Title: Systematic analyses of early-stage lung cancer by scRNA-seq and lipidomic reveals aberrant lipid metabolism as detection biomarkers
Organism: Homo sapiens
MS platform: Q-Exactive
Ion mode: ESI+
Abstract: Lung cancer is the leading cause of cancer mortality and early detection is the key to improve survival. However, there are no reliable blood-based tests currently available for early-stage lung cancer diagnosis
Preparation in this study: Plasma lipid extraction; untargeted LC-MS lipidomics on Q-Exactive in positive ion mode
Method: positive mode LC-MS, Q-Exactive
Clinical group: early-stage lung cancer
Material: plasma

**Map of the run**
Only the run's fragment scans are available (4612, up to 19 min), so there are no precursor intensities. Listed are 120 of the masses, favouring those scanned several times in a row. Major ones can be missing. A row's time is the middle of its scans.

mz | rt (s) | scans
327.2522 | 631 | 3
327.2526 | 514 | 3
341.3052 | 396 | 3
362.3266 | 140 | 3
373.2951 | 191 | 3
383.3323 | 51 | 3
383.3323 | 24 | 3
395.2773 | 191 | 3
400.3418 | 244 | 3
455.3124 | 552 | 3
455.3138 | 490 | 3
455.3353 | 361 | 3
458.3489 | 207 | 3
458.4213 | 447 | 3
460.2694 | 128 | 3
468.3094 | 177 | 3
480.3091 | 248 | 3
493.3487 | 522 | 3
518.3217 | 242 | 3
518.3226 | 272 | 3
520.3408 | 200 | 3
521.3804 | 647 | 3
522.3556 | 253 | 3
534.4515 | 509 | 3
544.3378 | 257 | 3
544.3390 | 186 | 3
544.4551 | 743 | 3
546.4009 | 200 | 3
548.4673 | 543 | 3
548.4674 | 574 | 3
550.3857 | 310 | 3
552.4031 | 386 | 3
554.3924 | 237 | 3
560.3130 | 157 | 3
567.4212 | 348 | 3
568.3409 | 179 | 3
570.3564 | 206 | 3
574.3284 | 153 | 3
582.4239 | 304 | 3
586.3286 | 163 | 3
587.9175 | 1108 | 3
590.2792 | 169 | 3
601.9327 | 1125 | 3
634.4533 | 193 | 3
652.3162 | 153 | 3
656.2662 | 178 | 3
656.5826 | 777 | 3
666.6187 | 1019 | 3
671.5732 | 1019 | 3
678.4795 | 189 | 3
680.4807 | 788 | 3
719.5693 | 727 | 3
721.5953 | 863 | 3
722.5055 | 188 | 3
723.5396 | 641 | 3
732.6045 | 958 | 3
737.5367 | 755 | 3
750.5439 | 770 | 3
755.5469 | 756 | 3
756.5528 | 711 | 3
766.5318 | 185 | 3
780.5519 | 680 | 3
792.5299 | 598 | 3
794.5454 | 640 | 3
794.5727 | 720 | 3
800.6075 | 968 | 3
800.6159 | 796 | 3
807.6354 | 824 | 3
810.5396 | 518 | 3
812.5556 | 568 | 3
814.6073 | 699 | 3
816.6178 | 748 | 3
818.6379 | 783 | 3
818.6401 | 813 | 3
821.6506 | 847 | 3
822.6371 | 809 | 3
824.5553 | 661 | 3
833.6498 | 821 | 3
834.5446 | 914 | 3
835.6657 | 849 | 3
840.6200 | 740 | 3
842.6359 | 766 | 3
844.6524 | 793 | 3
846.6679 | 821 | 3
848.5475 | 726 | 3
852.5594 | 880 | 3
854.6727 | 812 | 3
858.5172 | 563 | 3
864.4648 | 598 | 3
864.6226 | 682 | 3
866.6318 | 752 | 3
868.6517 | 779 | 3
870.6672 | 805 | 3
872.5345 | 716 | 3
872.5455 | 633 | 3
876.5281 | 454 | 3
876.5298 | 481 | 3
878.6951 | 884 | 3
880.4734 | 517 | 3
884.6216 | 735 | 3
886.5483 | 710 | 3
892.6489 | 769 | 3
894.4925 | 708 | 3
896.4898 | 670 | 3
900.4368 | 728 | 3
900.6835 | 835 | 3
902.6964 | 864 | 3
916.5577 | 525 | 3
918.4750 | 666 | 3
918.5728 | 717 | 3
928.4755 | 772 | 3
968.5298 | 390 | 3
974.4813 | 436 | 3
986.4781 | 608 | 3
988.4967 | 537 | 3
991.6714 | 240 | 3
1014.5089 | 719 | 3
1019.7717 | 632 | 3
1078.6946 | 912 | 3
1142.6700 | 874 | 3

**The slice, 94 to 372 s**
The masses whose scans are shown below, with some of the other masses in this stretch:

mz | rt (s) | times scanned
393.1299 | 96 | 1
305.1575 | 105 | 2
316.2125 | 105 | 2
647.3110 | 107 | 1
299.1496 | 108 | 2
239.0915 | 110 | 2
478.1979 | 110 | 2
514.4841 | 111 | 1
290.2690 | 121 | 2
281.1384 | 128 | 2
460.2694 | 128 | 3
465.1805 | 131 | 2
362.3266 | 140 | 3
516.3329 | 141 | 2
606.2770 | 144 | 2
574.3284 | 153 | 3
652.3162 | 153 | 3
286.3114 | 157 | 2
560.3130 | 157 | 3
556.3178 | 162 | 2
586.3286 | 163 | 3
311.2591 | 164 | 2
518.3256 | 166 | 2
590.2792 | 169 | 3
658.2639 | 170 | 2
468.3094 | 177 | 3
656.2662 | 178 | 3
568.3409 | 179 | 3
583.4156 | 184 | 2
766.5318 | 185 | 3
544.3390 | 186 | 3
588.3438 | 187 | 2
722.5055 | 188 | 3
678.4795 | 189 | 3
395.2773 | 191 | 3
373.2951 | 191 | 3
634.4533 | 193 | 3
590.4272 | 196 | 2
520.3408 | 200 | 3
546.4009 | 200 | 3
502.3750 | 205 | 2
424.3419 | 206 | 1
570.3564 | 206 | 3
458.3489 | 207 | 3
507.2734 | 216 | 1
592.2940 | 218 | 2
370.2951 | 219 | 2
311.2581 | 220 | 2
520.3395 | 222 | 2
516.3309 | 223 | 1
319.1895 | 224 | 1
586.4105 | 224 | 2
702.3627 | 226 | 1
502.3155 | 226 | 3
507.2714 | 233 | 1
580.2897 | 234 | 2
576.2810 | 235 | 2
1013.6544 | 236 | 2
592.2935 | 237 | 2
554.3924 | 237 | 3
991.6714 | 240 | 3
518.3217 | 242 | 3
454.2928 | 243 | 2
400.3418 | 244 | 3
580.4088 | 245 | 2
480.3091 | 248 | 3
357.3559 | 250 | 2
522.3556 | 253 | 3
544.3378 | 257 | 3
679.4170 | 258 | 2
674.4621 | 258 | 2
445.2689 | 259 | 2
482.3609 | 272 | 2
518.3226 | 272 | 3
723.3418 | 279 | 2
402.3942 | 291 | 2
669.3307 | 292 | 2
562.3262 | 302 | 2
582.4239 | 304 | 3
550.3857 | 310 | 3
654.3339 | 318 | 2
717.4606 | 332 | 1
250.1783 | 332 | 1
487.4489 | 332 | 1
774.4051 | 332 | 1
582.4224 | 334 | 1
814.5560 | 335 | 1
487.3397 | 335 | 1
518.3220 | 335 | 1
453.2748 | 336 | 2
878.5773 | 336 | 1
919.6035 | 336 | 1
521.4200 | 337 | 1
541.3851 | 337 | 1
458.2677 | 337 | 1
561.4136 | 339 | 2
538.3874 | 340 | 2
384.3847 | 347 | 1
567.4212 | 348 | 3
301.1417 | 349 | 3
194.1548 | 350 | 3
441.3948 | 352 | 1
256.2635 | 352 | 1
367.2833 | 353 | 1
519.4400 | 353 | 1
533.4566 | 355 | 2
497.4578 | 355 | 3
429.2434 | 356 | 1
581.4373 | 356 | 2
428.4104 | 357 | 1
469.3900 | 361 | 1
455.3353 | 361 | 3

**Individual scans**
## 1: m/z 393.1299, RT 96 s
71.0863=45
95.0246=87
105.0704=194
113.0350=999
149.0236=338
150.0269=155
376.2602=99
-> C18H21N2O8+; most likely C18H20N2O8 as [M+H]+. No structure assigned. (p = 0.94).
Assigned peaks:
- m/z 71.0863 C5H11+
- m/z 95.0246 C4H3N2O+
- m/z 105.0704 C8H9+
- m/z 113.0350 C4H5N2O2+
- m/z 149.0236 C8H5O3+
Structure candidates for C18H20N2O8 [M+H]+, most likely first:
- CC(c1ccccc1)n1cncc1C(=O)OC1OC(C(=O)O)C(O)C(O)C1O (in silico) (0.14)
- none of these (0.86)

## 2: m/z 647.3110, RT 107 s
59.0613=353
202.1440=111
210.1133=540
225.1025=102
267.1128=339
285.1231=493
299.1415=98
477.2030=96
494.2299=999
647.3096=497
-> Low-mass fragments fit 59.0613 C2H7N2+.

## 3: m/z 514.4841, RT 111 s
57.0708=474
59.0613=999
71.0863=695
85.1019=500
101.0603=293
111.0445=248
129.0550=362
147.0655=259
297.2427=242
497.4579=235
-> C31H64NO4+; most likely C31H60O4 as [M+NH4]+. No structure assigned. (p = 0.97). Class: Fatty Acyls.
Assigned peaks:
- m/z 57.0708 C4H9+
- m/z 71.0863 C5H11+
- m/z 85.1019 C6H13+
- m/z 101.0603 C5H9O2+
- m/z 111.0445 C6H7O2+
- m/z 129.0550 C6H9O3+
- m/z 147.0655 C6H11O4+
- m/z 497.4579 C31H61O4+ (loss of NH3)
Structure candidates for C31H60O4 [M+NH4]+, most likely first:
- 1-O-dodecyl 6-O-tridecyl hexanedioate, CCCCCCCCCCCCCOC(=O)CCCCC(=O)OCCCCCCCCCCCC (0.11)
- CC(C)CCCCCCCCCCOC(=O)CCCCC(=O)OCCCCCCCCCC(C)C (in silico) (0.04)
- none of these (0.85)

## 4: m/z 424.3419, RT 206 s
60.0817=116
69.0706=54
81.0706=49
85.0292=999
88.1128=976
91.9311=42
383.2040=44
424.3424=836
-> Lipid: CAR 18:2 (C25H45NO4, [M+H]+). Double-bond position and branching are not determined.
Assigned peaks:
- m/z 60.0817 C3H10N+
- m/z 69.0706 C5H9+
- m/z 81.0706 C6H9+
- m/z 85.0292 C4H5O2+
- m/z 88.1128 C5H14N+
- m/z 424.3424 precursor

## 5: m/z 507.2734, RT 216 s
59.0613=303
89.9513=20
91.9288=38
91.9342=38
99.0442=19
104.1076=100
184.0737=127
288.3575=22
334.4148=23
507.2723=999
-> Low-mass fragments fit 104.1076 C5H14NO+, 59.0613 C2H7N2+.

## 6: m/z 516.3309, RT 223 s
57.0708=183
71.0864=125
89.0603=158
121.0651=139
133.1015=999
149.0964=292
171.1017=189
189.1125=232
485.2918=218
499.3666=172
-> Ion formula probably C30H46NO6+. (p = 0.52).
Assigned peaks:
- m/z 57.0708 C4H9+
- m/z 71.0864 C5H11+
- m/z 121.0651 C8H9O+
- m/z 133.1015 C10H13+
- m/z 149.0964 C10H13O+
- m/z 171.1017 C9H15O3+
- m/z 189.1125 C9H17O4+
- m/z 485.2918 C29H41O6+ (loss of CH5N)
Structure candidates for C30H42O6 [M+NH4]+, most likely first:
- CCCCc1ccc(C2OC(CCC)C3OC(c4ccc(CCC)cc4)OC(C(O)CO)C3O2)cc1 (in silico) (0.07)
- CCCCc1ccc(C2OC(C(O)CO)C3OC(c4ccc(CCC)cc4)OC(CCC)C3O2)cc1 (in silico) (0.04)
- none of these (0.89)

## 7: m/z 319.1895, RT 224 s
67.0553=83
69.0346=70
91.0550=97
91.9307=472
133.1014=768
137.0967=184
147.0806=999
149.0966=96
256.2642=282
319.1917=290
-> Ion formula probably C19H27O4+. Another ion of the same compound would help confirm this. (p = 0.90).
Assigned peaks:
- m/z 67.0553 C5H7+
- m/z 69.0346 C4H5O+
- m/z 91.0550 C7H7+
- m/z 133.1014 C10H13+ (loss of C9H14O4)
- m/z 137.0967 C9H13O+ (loss of C10H14O3)
- m/z 147.0806 C10H11O+ (loss of C9H16O3)
- m/z 149.0966 C10H13O+ (loss of C9H14O3)
- m/z 319.1917 precursor

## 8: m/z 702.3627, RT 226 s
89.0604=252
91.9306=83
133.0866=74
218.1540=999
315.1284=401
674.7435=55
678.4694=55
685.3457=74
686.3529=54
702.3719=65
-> Tentative formulas, best first: C41H52NO9+, score 0.08. Low-mass fragments fit 89.0604 C4H9O2+.

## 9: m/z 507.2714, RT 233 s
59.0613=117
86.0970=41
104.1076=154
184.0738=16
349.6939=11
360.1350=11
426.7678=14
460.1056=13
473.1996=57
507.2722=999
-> Low-mass fragments fit 104.1076 C5H14NO+, 86.0970 C5H12N+, 59.0613 C2H7N2+.

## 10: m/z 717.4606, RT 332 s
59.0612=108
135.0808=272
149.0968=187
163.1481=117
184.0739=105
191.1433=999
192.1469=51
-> [M+NH4]+ of C42H57N3O6, probably Antioxidant TH-1790, Cc1cc(C(C)(C)C)c(O)c(C)c1Cn1c(=O)n(Cc2c(C)cc(C(C)(C)C)c(O)c2C)c(=O)n(Cc2c(C)cc(C(C)(C)C)c(O)c2C)c1=O. (p = 0.80).
Assigned peaks:
- m/z 59.0612 C2H7N2+
- m/z 135.0808 C9H11O+
- m/z 149.0968 C10H13O+
- m/z 163.1481 C12H19+
- m/z 191.1433 C13H19O+ (*Cc1c(C)cc(C(C)(C)C)c(O)c1C)
Structure candidates for C42H57N3O6 [M+NH4]+, most likely first:
- Antioxidant TH-1790, Cc1cc(C(C)(C)C)c(O)c(C)c1Cn1c(=O)n(Cc2c(C)cc(C(C)(C)C)c(O)c2C)c(=O)n(Cc2c(C)cc(C(C)(C)C)c(O)c2C)c1=O (0.80)
- none of these (0.20)

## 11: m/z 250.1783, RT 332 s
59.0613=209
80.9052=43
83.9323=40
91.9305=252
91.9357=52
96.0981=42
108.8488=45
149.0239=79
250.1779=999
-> The ion is C13H25NNaO2+. Another ion of the same compound would help confirm this.

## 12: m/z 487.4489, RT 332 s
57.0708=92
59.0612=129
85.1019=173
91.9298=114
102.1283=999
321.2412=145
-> Tentative formulas, best first: C28H59N2O4+, score 0.24. Low-mass fragments fit 102.1283 C6H16N+, 85.1019 C6H13+, 59.0612 C2H7N2+, 57.0708 C4H9+.

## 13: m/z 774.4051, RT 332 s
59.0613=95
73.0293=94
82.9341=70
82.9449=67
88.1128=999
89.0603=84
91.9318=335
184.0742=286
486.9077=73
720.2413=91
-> Low-mass fragments fit 89.0603 C4H9O2+, 88.1128 C5H14N+, 73.0293 C3H5O2+, 59.0613 C2H7N2+.

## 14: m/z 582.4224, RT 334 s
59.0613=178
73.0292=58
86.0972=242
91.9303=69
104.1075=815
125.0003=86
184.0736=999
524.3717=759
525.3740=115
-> Low-mass fragments fit 104.1075 C5H14NO+, 86.0972 C5H12N+, 73.0292 C3H5O2+, 59.0613 C2H7N2+.

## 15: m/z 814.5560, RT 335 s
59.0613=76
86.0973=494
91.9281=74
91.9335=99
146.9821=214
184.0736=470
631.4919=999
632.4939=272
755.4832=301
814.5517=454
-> Likely the lipid PC 34:1;O2 (C42H82NO10P, [M+Na]+). (p = 0.78).
Assigned peaks:
- m/z 86.0973 C5H12N+
- m/z 146.9821 C2H5NaO4P+
- m/z 755.4832 C39H73NaO10P+ (loss of C3H9N)
- m/z 814.5517 precursor

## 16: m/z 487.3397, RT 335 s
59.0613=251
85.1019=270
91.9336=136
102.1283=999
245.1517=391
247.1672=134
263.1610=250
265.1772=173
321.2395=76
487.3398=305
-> Low-mass fragments fit 102.1283 C6H16N+, 85.1019 C6H13+, 59.0613 C2H7N2+.

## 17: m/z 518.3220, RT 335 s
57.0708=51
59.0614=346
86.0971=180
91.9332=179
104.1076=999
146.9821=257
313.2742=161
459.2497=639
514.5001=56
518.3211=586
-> Likely the lipid LPC 16:0 (C24H50NO7P, [M+Na]+). (p = 0.71).
Assigned peaks:
- m/z 57.0708 C4H9+
- m/z 86.0971 C5H12N+
- m/z 104.1076 C5H14NO+
- m/z 146.9821 C2H5NaO4P+
- m/z 313.2742 C19H37O3+
- m/z 459.2497 C21H41NaO7P+ (loss of C3H9N)
- m/z 518.3211 precursor

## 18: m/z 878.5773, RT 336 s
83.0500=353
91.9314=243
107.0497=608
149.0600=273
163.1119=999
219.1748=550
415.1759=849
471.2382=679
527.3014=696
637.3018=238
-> C52H80NO10+; most likely C52H76O10 as [M+NH4]+. No structure assigned. (p = 0.76). Class: Benzene and substituted derivatives.
Assigned peaks:
- m/z 83.0500 C5H7O+
- m/z 107.0497 C7H7O+
- m/z 149.0600 C9H9O2+
- m/z 163.1119 C11H15O+
- m/z 219.1748 C15H23O+
- m/z 415.1759 C23H27O7+
- m/z 471.2382 C27H35O7+
- m/z 527.3014 C31H43O7+
- m/z 637.3018 C36H45O10+

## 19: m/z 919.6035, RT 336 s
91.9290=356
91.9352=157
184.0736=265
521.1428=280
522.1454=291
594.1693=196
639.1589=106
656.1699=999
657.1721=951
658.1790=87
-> Ion formula probably C54H83N2O10+. Another ion of the same compound would help confirm this. Much of the strong signal is not assigned to this ion.

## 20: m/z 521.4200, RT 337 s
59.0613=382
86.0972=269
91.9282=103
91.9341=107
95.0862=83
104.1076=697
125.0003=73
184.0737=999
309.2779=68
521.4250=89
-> Low-mass fragments fit 104.1076 C5H14NO+, 95.0862 C7H11+, 86.0972 C5H12N+, 59.0613 C2H7N2+.

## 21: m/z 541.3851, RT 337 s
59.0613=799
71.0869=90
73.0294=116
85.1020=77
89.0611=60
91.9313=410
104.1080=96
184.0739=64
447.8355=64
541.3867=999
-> Low-mass fragments fit 104.1080 C5H14NO+, 89.0611 C4H9O2+, 85.1020 C6H13+, 73.0294 C3H5O2+, 71.0869 C5H11+, 59.0613 C2H7N2+.

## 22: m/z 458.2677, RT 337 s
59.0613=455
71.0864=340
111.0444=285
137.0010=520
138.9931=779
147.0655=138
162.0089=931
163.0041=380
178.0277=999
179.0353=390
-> Tentative formulas, best first: C22H40N3O5S+, score 0.15. Low-mass fragments fit 71.0864 C5H11+, 59.0613 C2H7N2+.

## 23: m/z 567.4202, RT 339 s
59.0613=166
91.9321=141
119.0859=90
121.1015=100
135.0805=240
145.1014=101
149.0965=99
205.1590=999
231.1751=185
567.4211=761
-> C40H55O2+; most likely C40H54O2 as [M+H]+. No structure assigned. (p = 0.83). Class: Prenol lipids. A better scan would help confirm this.
Assigned peaks:
- m/z 119.0859 C9H11+
- m/z 121.1015 C9H13+
- m/z 135.0805 C9H11O+
- m/z 145.1014 C11H13+
- m/z 149.0965 C10H13O+
- m/z 205.1590 C14H21O+
- m/z 231.1751 C16H23O+
- m/z 567.4211 precursor
Structure candidates for C40H54O2 [M+H]+, most likely first:
- CC(C=CC=CC(C)=CC=CC(C)=C1C=C2C(C)(C)CCCC2(C)O1)=CC=CC(C)=C1C=C2C(C)(C)CCCC2(C)O1 (0.06)
- CC(C=CC=C(C)C=CC1=C(C)C(=O)CCC1(C)C)=CC=CC=C(C)C=CC=C(C)C=CC12OC1(C)CCCC2(C)C (0.06)
- CC(C=CC=CC(C)=CC=CC(C)=CC=C1C(C)=C(O)CCC1(C)C)=CC=CC(C)=CC=C1C(C)=C(O)CCC1(C)C (0.03)
- 3'-Hydroxyechinenone, CC(C=CC=C(C)C=CC1=C(C)CC(O)CC1(C)C)=CC=CC=C(C)C=CC=C(C)C=CC1=C(C)C(=O)CCC1(C)C (0.03)
- none of these (0.82)

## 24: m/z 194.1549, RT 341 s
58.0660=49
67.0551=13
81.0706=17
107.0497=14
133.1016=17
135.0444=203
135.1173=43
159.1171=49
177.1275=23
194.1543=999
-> C12H20NO+; most likely C12H19NO as [M+H]+. No structure assigned.

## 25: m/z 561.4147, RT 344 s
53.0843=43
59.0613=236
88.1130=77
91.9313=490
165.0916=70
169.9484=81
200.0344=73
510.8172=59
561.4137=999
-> Low-mass fragments fit 88.1130 C5H14N+, 59.0613 C2H7N2+.

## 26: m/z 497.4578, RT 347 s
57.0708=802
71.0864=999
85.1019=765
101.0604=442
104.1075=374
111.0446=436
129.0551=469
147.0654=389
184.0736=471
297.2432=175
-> Low-mass fragments fit 104.1075 C5H14NO+, 85.1019 C6H13+, 71.0864 C5H11+, 57.0708 C4H9+.

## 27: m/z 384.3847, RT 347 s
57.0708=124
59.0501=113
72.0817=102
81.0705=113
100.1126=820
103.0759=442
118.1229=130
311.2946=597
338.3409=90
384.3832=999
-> Tentatively Diethylaminoethyl stearate, CCCCCCCCCCCCCCCCCC(=O)OCCN(CC)CC or a related isomer (C24H49NO2, [M+H]+). (p = 0.59). Class: Fatty Acyls.
Assigned peaks:
- m/z 57.0708 C4H9+
- m/z 59.0501 C3H7O+
- m/z 72.0817 C4H10N+
- m/z 81.0705 C6H9+
- m/z 100.1126 C6H14N+
- m/z 103.0759 C5H11O2+
- m/z 118.1229 C6H16NO+
- m/z 311.2946 C20H39O2+ (loss of C4H11N)
- m/z 338.3409 C22H44NO+ (loss of C2H6O)
- m/z 384.3832 precursor

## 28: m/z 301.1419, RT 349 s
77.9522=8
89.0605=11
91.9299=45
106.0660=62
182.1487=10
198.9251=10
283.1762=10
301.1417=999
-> Low-mass fragments fit 106.0660 C7H8N+, 89.0605 C4H9O2+.

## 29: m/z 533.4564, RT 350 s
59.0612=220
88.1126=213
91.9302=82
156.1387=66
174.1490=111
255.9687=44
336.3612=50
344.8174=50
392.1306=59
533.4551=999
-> Ion formula probably C32H62NaO4+. Another ion of the same compound would help confirm this.

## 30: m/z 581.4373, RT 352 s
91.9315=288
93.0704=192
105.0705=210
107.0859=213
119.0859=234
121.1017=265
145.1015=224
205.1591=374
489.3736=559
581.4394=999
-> C41H57O2+; most likely C41H56O2 as [M+H]+. No structure assigned. (p = 0.76).
Assigned peaks:
- m/z 93.0704 C7H9+
- m/z 105.0705 C8H9+
- m/z 107.0859 C8H11+
- m/z 119.0859 C9H11+
- m/z 121.1017 C9H13+
- m/z 145.1015 C11H13+
- m/z 205.1591 C14H21O+
- m/z 489.3736 C34H49O2+ (loss of C7H8)
- m/z 581.4394 precursor

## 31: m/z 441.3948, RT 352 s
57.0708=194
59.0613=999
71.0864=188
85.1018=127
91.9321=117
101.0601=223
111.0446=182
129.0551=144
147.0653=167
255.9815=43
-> C27H53O4+; most likely C27H52O4 as [M+H]+. No structure assigned. (p = 0.89). Class: Fatty Acyls.
Assigned peaks:
- m/z 57.0708 C4H9+
- m/z 71.0864 C5H11+
- m/z 85.1018 C6H13+
- m/z 101.0601 C5H9O2+
- m/z 111.0446 C6H7O2+
- m/z 129.0551 C6H9O3+
- m/z 147.0653 C6H11O4+
Structure candidates for C27H52O4 [M+H]+, most likely first:
- CCCCCCCCCCCCCOC(=O)CCCCC(=O)OCCCCCCCC (in silico) (0.14)
- none of these (0.86)

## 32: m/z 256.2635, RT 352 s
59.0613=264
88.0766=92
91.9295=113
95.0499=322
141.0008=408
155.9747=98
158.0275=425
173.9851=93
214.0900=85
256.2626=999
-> Ion formula probably C16H34NO+.

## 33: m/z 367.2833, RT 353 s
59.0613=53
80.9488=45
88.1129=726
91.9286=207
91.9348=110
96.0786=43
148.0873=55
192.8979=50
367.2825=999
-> Low-mass fragments fit 88.1129 C5H14N+, 59.0613 C2H7N2+.

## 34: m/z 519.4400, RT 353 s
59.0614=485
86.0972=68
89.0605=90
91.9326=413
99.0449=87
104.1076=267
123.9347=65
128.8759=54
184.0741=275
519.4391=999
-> Low-mass fragments fit 104.1076 C5H14NO+, 89.0605 C4H9O2+, 86.0972 C5H12N+, 59.0614 C2H7N2+.

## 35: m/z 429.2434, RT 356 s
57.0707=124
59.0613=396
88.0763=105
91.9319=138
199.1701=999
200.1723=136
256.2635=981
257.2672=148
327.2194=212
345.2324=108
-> Low-mass fragments fit 88.0763 C4H10NO+, 59.0613 C2H7N2+, 57.0707 C4H9+.

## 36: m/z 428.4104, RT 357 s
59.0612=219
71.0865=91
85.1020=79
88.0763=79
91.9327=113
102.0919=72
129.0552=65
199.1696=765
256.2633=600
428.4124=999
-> Tentative formulas, best first: C26H54NO3+, score 0.71. The first would be C26H53NO3 as [M+H]+. Under C26H54NO3+: assigned ions: 256.2633 C16H34NO+, 199.1696 C12H23O2+, 129.0552 C6H9O3+, 102.0919 C5H12NO+, 88.0763 C4H10NO+, 85.1020 C6H13+, 71.0865 C5H11+.

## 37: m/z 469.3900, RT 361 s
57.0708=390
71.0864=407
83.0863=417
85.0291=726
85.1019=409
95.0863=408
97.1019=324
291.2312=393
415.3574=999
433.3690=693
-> Ion formula probably C28H53O5+. A better scan would help confirm this. (p = 0.72).
Assigned peaks:
- m/z 57.0708 C4H9+
- m/z 71.0864 C5H11+
- m/z 83.0863 C6H11+
- m/z 85.0291 C4H5O2+
- m/z 85.1019 C6H13+
- m/z 95.0863 C7H11+
- m/z 97.1019 C7H13+
- m/z 415.3574 C28H47O2+ (loss of 3 H2O)
- m/z 433.3690 C28H49O3+ (loss of 2 H2O)

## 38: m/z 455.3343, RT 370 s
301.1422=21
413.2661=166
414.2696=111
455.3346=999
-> Ion formula probably C24H48NaO6+. Another ion of the same compound would help confirm this.

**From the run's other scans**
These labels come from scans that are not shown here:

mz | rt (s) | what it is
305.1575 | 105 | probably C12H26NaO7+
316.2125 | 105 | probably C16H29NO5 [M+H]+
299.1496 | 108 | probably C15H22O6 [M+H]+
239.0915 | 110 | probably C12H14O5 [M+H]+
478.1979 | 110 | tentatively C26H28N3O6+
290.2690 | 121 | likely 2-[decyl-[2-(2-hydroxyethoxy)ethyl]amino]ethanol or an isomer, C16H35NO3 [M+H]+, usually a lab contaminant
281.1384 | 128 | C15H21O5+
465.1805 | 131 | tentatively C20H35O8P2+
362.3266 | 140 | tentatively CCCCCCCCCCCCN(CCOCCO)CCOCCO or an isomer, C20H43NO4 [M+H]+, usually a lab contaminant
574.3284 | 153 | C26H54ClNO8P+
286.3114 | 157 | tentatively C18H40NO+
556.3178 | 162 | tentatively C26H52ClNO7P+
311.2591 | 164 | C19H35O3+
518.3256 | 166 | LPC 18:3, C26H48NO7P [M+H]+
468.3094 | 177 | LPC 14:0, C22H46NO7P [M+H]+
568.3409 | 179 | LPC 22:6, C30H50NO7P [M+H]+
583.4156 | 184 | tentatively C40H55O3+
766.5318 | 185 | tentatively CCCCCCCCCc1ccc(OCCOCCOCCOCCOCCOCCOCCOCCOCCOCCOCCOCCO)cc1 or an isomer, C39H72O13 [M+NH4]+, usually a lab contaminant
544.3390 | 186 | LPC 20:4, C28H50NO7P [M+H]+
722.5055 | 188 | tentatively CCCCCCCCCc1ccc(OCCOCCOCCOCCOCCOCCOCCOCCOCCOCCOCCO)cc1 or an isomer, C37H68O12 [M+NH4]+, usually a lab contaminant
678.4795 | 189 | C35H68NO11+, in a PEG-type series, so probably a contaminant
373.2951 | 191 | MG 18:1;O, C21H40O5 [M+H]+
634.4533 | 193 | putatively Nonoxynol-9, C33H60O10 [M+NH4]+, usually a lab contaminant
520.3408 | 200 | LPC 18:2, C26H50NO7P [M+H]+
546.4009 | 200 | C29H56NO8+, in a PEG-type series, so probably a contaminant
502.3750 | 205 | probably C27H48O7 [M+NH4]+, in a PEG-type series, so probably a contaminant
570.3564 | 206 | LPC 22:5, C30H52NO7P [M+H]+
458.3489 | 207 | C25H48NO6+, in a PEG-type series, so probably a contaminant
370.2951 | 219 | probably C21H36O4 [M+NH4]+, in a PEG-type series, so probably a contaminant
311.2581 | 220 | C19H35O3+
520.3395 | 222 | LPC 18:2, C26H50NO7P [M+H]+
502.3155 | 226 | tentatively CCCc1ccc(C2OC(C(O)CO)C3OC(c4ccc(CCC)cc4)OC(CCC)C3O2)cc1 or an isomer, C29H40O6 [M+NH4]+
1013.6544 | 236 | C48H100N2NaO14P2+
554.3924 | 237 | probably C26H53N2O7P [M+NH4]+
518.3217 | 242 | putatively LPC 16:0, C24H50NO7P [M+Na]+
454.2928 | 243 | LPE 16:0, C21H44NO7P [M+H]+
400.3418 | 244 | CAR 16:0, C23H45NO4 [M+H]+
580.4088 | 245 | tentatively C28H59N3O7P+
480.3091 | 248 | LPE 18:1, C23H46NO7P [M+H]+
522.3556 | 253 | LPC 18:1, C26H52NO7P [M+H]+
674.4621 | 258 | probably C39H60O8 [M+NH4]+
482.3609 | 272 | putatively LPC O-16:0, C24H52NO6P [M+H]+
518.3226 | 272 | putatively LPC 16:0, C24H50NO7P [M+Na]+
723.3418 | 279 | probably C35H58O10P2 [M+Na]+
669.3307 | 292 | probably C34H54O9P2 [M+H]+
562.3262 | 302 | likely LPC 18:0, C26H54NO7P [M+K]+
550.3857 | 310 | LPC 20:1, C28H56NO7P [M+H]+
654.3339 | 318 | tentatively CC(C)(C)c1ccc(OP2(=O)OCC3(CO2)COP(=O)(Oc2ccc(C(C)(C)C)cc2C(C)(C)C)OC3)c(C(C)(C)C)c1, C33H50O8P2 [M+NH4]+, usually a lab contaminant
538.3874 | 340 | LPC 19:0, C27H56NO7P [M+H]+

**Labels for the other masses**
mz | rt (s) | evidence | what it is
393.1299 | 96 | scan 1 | probably C18H20N2O8 [M+H]+
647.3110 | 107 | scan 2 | unlabelled
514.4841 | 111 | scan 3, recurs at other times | probably C31H60O4 [M+NH4]+ (perhaps background, or a peak's tail)
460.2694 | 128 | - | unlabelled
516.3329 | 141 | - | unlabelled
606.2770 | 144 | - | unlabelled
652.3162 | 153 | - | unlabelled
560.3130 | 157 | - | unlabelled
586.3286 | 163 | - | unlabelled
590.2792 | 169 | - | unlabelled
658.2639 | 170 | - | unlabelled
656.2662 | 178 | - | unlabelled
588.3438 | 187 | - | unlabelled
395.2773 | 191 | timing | probably [M+Na]+ of the molecule that gives 373.2951 (MG 18:1;O)
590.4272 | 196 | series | probably an ethoxylated polymer, one of a series with steps of C2H4O
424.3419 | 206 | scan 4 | CAR 18:2, C25H45NO4 [M+H]+
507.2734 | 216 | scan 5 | unlabelled
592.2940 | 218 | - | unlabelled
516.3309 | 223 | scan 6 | tentatively C30H46NO6+
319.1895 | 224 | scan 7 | tentatively C19H27O4+
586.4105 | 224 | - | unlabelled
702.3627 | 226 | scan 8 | unlabelled
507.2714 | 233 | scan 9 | unlabelled
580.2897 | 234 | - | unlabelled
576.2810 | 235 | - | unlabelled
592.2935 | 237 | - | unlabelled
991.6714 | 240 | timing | probably [2M+H]+ of the molecule that gives 518.3217 (putatively LPC 16:0)
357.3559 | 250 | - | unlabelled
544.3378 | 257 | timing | probably [M+Na]+ of the molecule that gives 522.3556 (LPC 18:1)
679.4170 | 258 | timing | probably [M+Na]+ of the molecule that gives 674.4621 (C39H60O8)
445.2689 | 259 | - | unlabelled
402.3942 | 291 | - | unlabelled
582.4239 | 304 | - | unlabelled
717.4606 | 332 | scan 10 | likely Antioxidant TH-1790, C42H57N3O6 [M+NH4]+, usually a lab contaminant
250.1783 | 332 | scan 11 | probably C13H25NNaO2+
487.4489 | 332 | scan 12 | unlabelled
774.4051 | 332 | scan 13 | unlabelled
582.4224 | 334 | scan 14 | unlabelled
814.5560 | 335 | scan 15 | likely PC 34:1;O2, C42H82NO10P [M+Na]+
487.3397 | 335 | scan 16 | unlabelled
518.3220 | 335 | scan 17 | likely LPC 16:0, C24H50NO7P [M+Na]+
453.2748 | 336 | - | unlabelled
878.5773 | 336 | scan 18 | probably C52H76O10 [M+NH4]+
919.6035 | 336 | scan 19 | tentatively C54H83N2O10+ (the spectrum may be mixed)
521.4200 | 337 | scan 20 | unlabelled
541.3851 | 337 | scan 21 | unlabelled
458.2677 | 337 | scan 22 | unlabelled
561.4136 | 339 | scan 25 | unlabelled
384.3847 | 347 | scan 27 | tentatively Diethylaminoethyl stearate or an isomer, C24H49NO2 [M+H]+, usually a lab contaminant
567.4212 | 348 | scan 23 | probably C40H54O2 [M+H]+
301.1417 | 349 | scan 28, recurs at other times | unlabelled (perhaps background, or a peak's tail)
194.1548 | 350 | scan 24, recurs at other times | probably C12H19NO [M+H]+ (perhaps background, or a peak's tail)
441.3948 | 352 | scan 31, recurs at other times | probably C27H52O4 [M+H]+ (perhaps background, or a peak's tail)
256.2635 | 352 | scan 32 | tentatively C16H34NO+
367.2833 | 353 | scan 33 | unlabelled
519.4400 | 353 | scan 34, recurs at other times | unlabelled (perhaps background, or a peak's tail)
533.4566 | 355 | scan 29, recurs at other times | tentatively C32H62NaO4+ (perhaps background, or a peak's tail)
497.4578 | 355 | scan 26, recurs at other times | unlabelled (perhaps background, or a peak's tail)
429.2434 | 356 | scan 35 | unlabelled
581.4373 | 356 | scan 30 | probably C41H56O2 [M+H]+
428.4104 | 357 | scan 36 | unlabelled
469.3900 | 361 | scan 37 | tentatively C28H53O5+
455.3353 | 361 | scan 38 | tentatively C24H48NaO6+

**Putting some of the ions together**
- At 191 s, 2 masses probably come from one molecule, MG 18:1;O (C21H40O5): 373.2951 [M+H]+ and 395.2773 [M+Na]+.
- At 242 s, 2 masses probably come from one molecule, putatively LPC 16:0 (C24H50NO7P): 518.3217 [M+Na]+ and 991.6714 [2M+H]+.
- At 253 s, 2 masses probably come from one molecule, LPC 18:1 (C26H52NO7P): 522.3556 [M+H]+ and 544.3378 [M+Na]+.
- At 258 s, 2 masses probably come from one molecule, C39H60O8: 674.4621 [M+NH4]+ and 679.4170 [M+Na]+.